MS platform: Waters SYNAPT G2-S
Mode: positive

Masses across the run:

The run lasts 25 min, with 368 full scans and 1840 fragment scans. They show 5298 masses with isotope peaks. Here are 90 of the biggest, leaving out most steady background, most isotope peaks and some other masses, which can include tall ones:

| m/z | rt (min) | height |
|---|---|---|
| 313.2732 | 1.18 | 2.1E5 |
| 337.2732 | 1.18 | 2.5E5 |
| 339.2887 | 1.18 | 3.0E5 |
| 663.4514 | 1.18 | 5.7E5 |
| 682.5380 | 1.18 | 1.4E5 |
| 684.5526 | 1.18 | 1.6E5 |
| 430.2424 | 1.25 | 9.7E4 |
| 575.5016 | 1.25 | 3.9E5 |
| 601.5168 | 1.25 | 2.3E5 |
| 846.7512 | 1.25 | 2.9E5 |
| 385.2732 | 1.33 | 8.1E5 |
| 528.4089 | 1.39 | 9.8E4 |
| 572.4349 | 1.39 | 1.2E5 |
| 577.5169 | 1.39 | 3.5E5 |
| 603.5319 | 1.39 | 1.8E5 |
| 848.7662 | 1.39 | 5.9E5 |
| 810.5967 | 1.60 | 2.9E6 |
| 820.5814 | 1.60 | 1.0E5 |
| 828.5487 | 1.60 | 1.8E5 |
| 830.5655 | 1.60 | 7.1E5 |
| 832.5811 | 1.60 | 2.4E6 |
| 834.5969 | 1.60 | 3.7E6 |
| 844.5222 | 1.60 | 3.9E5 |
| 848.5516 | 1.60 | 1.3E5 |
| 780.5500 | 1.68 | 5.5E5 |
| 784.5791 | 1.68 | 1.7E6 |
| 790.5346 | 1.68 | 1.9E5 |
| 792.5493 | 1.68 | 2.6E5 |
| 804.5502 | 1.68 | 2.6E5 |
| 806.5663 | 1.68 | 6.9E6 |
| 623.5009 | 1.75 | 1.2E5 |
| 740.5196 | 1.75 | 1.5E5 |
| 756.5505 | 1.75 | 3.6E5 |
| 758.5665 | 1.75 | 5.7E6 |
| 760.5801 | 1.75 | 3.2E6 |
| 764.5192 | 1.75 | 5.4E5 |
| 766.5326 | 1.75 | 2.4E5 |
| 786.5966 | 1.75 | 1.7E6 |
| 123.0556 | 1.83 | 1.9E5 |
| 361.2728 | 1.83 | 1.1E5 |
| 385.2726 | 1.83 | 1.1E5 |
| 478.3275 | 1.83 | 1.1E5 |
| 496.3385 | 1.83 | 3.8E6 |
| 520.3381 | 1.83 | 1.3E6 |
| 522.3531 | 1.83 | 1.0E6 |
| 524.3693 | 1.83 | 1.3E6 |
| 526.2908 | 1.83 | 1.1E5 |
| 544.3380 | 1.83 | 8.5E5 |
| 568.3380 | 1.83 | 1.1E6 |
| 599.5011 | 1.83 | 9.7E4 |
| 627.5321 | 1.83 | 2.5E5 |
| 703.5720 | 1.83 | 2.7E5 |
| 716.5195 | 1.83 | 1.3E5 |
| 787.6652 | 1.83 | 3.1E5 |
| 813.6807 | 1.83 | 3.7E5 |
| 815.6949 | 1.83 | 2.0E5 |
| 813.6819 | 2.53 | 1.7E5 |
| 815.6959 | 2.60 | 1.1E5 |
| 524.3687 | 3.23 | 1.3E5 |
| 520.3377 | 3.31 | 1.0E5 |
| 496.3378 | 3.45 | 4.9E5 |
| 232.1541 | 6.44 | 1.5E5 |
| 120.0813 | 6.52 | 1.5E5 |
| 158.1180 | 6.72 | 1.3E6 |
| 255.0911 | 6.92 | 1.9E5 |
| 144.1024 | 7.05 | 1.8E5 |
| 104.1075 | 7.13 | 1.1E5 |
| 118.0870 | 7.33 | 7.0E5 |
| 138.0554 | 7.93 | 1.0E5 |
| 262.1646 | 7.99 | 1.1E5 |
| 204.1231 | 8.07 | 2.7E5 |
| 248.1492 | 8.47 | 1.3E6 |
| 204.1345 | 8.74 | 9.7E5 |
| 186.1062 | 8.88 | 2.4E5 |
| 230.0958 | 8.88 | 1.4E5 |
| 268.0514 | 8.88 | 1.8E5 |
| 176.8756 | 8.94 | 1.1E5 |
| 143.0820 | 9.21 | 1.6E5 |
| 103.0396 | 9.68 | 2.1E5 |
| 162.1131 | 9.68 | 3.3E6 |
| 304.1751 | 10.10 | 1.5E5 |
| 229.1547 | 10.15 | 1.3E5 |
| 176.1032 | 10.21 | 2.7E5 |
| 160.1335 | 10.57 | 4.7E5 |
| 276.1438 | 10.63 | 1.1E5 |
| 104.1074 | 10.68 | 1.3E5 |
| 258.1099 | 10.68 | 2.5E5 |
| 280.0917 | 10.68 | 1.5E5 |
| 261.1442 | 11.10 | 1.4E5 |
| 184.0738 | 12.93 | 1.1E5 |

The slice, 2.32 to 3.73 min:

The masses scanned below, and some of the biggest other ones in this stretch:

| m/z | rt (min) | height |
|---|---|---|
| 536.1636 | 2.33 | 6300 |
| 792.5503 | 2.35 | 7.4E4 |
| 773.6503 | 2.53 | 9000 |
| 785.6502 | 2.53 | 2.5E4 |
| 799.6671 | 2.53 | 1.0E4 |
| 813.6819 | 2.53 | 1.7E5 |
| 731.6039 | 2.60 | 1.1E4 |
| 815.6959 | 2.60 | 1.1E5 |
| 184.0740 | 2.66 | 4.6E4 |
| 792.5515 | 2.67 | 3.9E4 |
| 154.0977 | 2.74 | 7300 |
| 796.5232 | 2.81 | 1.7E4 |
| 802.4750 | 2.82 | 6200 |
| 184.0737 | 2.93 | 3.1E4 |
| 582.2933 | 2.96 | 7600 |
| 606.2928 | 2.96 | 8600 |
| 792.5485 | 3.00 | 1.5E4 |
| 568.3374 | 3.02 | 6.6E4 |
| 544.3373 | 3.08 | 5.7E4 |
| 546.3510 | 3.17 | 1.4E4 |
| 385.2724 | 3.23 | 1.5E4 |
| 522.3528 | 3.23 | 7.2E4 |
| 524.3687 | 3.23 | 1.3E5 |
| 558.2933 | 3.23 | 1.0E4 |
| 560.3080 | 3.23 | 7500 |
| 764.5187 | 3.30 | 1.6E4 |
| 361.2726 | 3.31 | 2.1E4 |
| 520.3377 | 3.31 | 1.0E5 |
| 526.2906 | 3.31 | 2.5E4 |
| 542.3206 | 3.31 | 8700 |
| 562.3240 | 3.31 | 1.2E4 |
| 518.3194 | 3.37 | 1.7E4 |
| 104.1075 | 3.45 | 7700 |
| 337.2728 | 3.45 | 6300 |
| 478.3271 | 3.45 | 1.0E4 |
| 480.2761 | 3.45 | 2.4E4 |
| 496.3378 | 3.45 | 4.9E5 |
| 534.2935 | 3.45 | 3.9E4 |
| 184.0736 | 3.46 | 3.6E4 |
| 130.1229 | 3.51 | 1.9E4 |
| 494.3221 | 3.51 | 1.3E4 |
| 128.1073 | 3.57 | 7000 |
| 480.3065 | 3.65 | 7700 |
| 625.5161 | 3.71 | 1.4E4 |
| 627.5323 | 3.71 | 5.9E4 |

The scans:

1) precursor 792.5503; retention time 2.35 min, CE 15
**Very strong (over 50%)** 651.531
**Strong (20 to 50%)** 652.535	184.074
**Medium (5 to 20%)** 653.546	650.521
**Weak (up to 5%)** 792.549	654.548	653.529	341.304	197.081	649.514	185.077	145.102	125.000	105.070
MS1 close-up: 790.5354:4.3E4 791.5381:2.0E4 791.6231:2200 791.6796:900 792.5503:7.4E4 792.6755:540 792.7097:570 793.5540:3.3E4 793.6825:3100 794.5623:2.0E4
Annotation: Composition C45H79NO8P+; not identified further. (p = 1.00). Likely class: Glycerophospholipids.
Assigned peaks:
  184.074 C5H15NO4P+
  792.549 precursor

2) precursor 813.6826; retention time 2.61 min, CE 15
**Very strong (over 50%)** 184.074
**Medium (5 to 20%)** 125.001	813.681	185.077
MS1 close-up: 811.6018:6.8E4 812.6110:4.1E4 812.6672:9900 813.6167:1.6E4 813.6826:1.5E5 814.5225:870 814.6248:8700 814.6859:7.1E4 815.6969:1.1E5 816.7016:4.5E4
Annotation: sphingomyelin; SM 42:2;O2; C47H93N2O6P; [M+H]+. Sum composition; the individual chains are not resolved.
Assigned peaks:
  125.001 C2H6O4P+
  184.074 C5H15NO4P+
  813.681 precursor

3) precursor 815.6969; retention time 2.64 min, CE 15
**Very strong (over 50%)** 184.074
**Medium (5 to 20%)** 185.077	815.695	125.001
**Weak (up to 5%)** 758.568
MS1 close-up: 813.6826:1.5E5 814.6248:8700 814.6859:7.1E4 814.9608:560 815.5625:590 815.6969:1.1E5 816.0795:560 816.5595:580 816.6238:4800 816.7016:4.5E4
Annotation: SM 42:1;O2, C47H95N2O6P, [M+H]+; sphingomyelin by its class-specific fragments.
Assigned peaks:
  125.001 C2H6O4P+
  184.074 C5H15NO4P+
  815.695 precursor

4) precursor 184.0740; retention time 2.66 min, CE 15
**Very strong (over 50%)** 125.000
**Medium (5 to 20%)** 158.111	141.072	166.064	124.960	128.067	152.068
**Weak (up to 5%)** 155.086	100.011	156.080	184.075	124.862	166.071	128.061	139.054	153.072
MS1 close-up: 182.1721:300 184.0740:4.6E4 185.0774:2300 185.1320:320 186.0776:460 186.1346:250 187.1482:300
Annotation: Neutral losses: H2O to 166.064, C3H9N to 125.000. Tentative formulas, best first: C5H15NO4P+, score 0.16. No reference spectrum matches.

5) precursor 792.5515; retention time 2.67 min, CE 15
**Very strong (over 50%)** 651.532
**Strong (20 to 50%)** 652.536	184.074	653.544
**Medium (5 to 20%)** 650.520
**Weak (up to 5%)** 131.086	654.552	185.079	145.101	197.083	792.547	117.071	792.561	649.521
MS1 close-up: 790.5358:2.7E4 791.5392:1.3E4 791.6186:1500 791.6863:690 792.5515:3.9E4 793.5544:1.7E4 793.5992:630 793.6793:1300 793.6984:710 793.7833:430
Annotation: Composition C45H79NO8P+; not identified further. (p = 1.00). Likely class: Glycerophospholipids.
Assigned peaks:
  131.086 C10H11+
  184.074 C5H15NO4P+
  792.547 precursor
  792.561 precursor

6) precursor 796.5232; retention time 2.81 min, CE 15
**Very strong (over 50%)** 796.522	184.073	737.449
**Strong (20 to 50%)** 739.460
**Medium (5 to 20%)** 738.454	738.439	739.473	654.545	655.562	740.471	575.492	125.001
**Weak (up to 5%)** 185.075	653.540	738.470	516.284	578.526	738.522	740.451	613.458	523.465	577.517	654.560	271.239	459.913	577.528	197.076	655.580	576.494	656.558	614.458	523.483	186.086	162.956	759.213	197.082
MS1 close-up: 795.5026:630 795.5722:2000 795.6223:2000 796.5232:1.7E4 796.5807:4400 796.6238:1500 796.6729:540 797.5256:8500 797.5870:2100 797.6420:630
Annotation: Likely the lipid PC 34:2 (C42H80NO8P, [M+K]+). Another ion of the same compound would help confirm this. (p = 0.87).
Assigned peaks:
  737.449 C39H71KO8P+ (C3H9N lost)
  739.460 C38H71KNO8P+•
  739.473 C39H73KO8P+ (C3H7N lost)
  796.522 precursor

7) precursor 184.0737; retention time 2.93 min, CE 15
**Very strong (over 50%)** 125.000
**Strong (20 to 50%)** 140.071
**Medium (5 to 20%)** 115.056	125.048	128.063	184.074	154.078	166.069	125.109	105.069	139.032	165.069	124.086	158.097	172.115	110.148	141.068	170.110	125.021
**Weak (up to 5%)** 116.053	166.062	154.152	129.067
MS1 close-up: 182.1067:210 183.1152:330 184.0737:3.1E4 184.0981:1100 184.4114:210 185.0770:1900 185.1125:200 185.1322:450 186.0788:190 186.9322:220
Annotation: Best ion formula, uncertain: C5H15NO4P+. A better scan would help confirm this. (p = 0.74).
Structure candidates for C5H14NO4P [M+H]+, most likely first:
  Phosphocholine, C[N+](C)(C)CCOP(=O)([O-])O (0.18)
  not listed (0.82)
Assigned peaks:
  125.000 C2H6O4P+ (C3H9N lost)
  141.068 C4H14O3P+ (HNCO lost)
  184.074 precursor

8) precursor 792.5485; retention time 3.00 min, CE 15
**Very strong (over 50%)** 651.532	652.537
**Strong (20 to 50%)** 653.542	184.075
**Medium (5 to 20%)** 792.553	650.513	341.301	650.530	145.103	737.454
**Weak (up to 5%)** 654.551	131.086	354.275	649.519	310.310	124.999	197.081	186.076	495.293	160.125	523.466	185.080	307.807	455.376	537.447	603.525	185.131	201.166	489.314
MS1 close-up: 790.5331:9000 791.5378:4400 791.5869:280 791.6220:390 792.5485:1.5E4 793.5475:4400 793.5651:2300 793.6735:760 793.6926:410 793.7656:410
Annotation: Composition C45H79NO8P+; not identified further. (p = 0.95). Likely class: Glycerophospholipids.
Assigned peaks:
  650.530 C39H73NO4P+
  792.553 precursor

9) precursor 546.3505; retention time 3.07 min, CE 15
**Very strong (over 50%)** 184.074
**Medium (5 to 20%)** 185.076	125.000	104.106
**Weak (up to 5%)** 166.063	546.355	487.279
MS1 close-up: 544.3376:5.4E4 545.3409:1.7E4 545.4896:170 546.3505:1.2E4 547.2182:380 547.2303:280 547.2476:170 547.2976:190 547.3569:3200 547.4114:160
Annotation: Tentatively the lipid LPC 20:3 (C28H52NO7P, [M+H]+). A better scan would help confirm this. (p = 0.67).
Assigned peaks:
  104.106 C5H14NO+
  125.000 C2H6O4P+
  184.074 C5H15NO4P+
  546.355 precursor

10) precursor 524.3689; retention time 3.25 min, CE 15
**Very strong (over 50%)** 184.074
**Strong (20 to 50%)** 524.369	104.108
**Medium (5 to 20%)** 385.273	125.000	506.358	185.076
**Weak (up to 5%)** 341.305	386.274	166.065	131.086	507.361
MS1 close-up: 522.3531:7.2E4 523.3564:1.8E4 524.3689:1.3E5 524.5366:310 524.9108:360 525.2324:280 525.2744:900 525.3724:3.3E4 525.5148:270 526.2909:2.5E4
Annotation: Lipid: LPC 18:0 (C26H54NO7P, [M+H]+). The spectrum gives chain length, not branching or attachment site.
Assigned peaks:
  104.108 C5H14NO+
  125.000 C2H6O4P+
  184.074 C5H15NO4P+
  341.305 C21H41O3+
  385.273 C18H42O6P+
  506.358 C26H53NO6P+ (H2O lost)
  524.369 precursor

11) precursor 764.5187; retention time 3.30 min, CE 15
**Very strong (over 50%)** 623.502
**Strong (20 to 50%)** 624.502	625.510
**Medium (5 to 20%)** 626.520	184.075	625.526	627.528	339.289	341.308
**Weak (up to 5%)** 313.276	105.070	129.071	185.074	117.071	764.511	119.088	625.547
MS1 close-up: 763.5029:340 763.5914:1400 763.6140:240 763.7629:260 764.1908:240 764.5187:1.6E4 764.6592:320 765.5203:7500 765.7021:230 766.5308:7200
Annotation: Composition C43H75NO8P+; not identified further. (p = 0.99). Likely class: Glycerophospholipids.
Assigned peaks:
  184.075 C5H15NO4P+
  313.276 C19H37O3+
  339.289 C21H39O3+
  624.502 C40H66NO4+

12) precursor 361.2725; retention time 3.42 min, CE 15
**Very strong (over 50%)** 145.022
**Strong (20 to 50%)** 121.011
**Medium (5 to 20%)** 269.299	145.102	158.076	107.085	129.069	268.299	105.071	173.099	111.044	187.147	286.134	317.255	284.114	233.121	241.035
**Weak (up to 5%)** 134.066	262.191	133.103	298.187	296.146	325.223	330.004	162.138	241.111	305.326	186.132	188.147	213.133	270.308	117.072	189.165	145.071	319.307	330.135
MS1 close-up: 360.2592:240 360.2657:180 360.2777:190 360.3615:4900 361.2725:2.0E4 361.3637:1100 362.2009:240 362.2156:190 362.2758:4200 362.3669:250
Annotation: Best ion formula, uncertain: C23H37O3+. Some main peaks are unassigned, so the spectrum may be mixed.

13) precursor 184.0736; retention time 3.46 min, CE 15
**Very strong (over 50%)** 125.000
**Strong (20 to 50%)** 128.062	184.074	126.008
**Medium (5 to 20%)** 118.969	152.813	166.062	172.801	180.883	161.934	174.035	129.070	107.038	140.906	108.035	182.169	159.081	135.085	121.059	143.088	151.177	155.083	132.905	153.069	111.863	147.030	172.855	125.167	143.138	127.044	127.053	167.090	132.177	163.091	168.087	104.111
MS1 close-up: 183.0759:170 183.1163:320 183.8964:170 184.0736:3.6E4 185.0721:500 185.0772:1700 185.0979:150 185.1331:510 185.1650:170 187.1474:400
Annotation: Composition C5H15NO4P+; not identified further. A better scan would help confirm this.

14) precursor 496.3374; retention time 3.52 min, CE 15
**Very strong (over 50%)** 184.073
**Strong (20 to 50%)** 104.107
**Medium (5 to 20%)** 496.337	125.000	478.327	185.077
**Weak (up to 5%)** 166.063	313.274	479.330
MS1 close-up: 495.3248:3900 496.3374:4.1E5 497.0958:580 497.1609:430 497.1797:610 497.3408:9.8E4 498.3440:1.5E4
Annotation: Level 3: LPC 16:0 | C24H50NO7P | [M+H]+.
Assigned peaks:
  104.107 C5H14NO+
  125.000 C2H6O4P+
  166.063 C5H13NO3P+
  184.073 C5H15NO4P+
  313.274 C19H37O3+
  478.327 C24H49NO6P+ (H2O lost)
  496.337 precursor

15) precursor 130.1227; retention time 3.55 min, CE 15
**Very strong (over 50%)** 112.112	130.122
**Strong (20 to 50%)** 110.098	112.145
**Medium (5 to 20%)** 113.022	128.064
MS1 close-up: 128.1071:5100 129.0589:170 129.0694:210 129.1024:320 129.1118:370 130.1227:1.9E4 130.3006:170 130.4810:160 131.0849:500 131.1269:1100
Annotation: Likely formula C7H15NO ([M+H]+, ion C7H16NO+). (p = 0.72).
Structure candidates for C7H15NO [M+H]+, most likely first:
  (1-methylpiperidin-4-yl)methanol, CN1CCC(CO)CC1 (0.15)
  1,3,4-trimethylpyrrolidin-3-ol, CC1CN(C)CC1(C)O (0.06)
  1-ethylpiperidin-4-ol, CCN1CCC(O)CC1 (0.03)
  not listed (0.76)
Assigned peaks:
  112.112 C7H14N+ (H2O lost)
  130.122 precursor

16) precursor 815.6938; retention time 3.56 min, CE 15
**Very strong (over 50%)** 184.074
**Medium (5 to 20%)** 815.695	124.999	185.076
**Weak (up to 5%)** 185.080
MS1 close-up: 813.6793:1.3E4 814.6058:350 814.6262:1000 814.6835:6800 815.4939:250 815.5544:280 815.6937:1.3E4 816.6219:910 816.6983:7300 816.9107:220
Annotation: Lipid: SM 42:1;O2 (C47H95N2O6P, [M+H]+).
Assigned peaks:
  184.074 C5H15NO4P+
  815.695 precursor

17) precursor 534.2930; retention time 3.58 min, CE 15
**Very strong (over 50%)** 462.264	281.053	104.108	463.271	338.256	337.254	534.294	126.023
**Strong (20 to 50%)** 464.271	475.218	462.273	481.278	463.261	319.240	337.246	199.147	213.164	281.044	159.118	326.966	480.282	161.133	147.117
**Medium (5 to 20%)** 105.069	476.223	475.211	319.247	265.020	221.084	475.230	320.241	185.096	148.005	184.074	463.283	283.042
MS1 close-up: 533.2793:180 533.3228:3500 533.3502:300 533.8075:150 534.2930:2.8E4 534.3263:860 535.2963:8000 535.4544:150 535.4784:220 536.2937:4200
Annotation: Appears at about the same time as scan 14, and together they fit one molecule, C24H50NO7P, as [M+H]+ there and [M+K]+ here. The ion is then C24H50KNO7P+.

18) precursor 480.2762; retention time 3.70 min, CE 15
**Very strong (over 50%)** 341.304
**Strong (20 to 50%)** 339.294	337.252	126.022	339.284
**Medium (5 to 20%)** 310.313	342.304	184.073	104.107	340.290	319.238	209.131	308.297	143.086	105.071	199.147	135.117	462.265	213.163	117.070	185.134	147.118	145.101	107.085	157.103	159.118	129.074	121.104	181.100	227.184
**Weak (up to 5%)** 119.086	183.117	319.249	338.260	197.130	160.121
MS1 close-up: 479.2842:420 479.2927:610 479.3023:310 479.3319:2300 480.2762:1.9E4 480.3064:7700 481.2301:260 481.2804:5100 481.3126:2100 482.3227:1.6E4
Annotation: Best ion formula, uncertain: C26H42NO5S+.

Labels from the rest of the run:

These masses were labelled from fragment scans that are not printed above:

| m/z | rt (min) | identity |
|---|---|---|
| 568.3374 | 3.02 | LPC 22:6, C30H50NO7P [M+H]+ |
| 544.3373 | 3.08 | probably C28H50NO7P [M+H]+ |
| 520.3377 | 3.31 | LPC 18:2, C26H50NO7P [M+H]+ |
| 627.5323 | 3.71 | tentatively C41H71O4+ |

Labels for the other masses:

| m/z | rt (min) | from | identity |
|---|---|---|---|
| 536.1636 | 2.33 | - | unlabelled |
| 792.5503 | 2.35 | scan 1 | C45H79NO8P+ |
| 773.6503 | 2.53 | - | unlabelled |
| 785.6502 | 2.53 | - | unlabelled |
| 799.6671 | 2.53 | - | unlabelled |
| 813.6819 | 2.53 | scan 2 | SM 42:2;O2, C47H93N2O6P [M+H]+ |
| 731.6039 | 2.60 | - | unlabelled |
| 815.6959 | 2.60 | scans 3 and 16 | SM 42:1;O2, C47H95N2O6P [M+H]+ |
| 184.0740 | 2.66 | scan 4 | unlabelled |
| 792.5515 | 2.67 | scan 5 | C45H79NO8P+ |
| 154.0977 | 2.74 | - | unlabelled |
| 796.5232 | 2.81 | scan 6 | likely PC 34:2, C42H80NO8P [M+K]+ |
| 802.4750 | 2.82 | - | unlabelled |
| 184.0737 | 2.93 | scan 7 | tentatively C5H15NO4P+ |
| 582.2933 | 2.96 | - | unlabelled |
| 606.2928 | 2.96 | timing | probably [M+K]+ of the molecule that gives 568.3374 (LPC 22:6) |
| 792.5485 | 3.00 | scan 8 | C45H79NO8P+ |
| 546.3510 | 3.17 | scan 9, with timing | tentatively LPC 20:3, C28H52NO7P [M+H]+, though it may just be [M+Na]+ of the molecule that gives 524.3687 (LPC 18:0) |
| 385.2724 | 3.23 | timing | probably an in-source fragment of the molecule that gives 524.3687 (LPC 18:0) |
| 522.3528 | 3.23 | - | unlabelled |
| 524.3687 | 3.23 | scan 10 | LPC 18:0, C26H54NO7P [M+H]+ |
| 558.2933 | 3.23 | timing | probably [M+K]+ of the molecule that gives 520.3377 (LPC 18:2) |
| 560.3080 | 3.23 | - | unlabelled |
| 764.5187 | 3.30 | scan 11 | C43H75NO8P+ |
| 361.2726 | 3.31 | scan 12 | tentatively C23H37O3+ (the spectrum may be mixed) |
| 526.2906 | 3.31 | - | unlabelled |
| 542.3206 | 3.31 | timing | probably [M+Na]+ of the molecule that gives 520.3377 (LPC 18:2) |
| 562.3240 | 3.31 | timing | probably [M+K]+ of the molecule that gives 524.3687 (LPC 18:0) |
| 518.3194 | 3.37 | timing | probably [M+Na]+ of the molecule that gives 496.3378 (LPC 16:0) |
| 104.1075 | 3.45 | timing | probably an in-source fragment of the molecule that gives 496.3378 (LPC 16:0) |
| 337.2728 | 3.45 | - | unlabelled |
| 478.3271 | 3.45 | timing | probably [M+H-H2O]+ of the molecule that gives 496.3378 (LPC 16:0) |
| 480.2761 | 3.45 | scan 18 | tentatively C26H42NO5S+ |
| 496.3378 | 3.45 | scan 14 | LPC 16:0, C24H50NO7P [M+H]+ |
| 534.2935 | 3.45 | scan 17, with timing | probably [M+K]+ of the molecule that gives 496.3378 (LPC 16:0) |
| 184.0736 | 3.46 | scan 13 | probably C5H15NO4P+ |
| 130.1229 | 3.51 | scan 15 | probably C7H15NO [M+H]+ |
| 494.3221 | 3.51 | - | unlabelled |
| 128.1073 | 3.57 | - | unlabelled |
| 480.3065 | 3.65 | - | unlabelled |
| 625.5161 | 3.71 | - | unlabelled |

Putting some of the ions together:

- At 3.02 min, 2 masses probably come from one molecule, LPC 22:6 (C30H50NO7P): 568.3374 [M+H]+ and 606.2928 [M+K]+.
- At 3.23 min, 3 masses probably come from one molecule, LPC 18:0 (C26H54NO7P): 524.3687 [M+H]+, 562.3240 [M+K]+ and 385.2724 fragment.
- At 3.31 min, 3 masses probably come from one molecule, LPC 18:2 (C26H50NO7P): 520.3377 [M+H]+, 542.3206 [M+Na]+ and 558.2933 [M+K]+.
- At 3.45 min, 5 masses probably come from one molecule, LPC 16:0 (C24H50NO7P): 496.3378 [M+H]+, 518.3194 [M+Na]+, 534.2935 [M+K]+, 478.3271 [M+H-H2O]+ and 104.1075 fragment.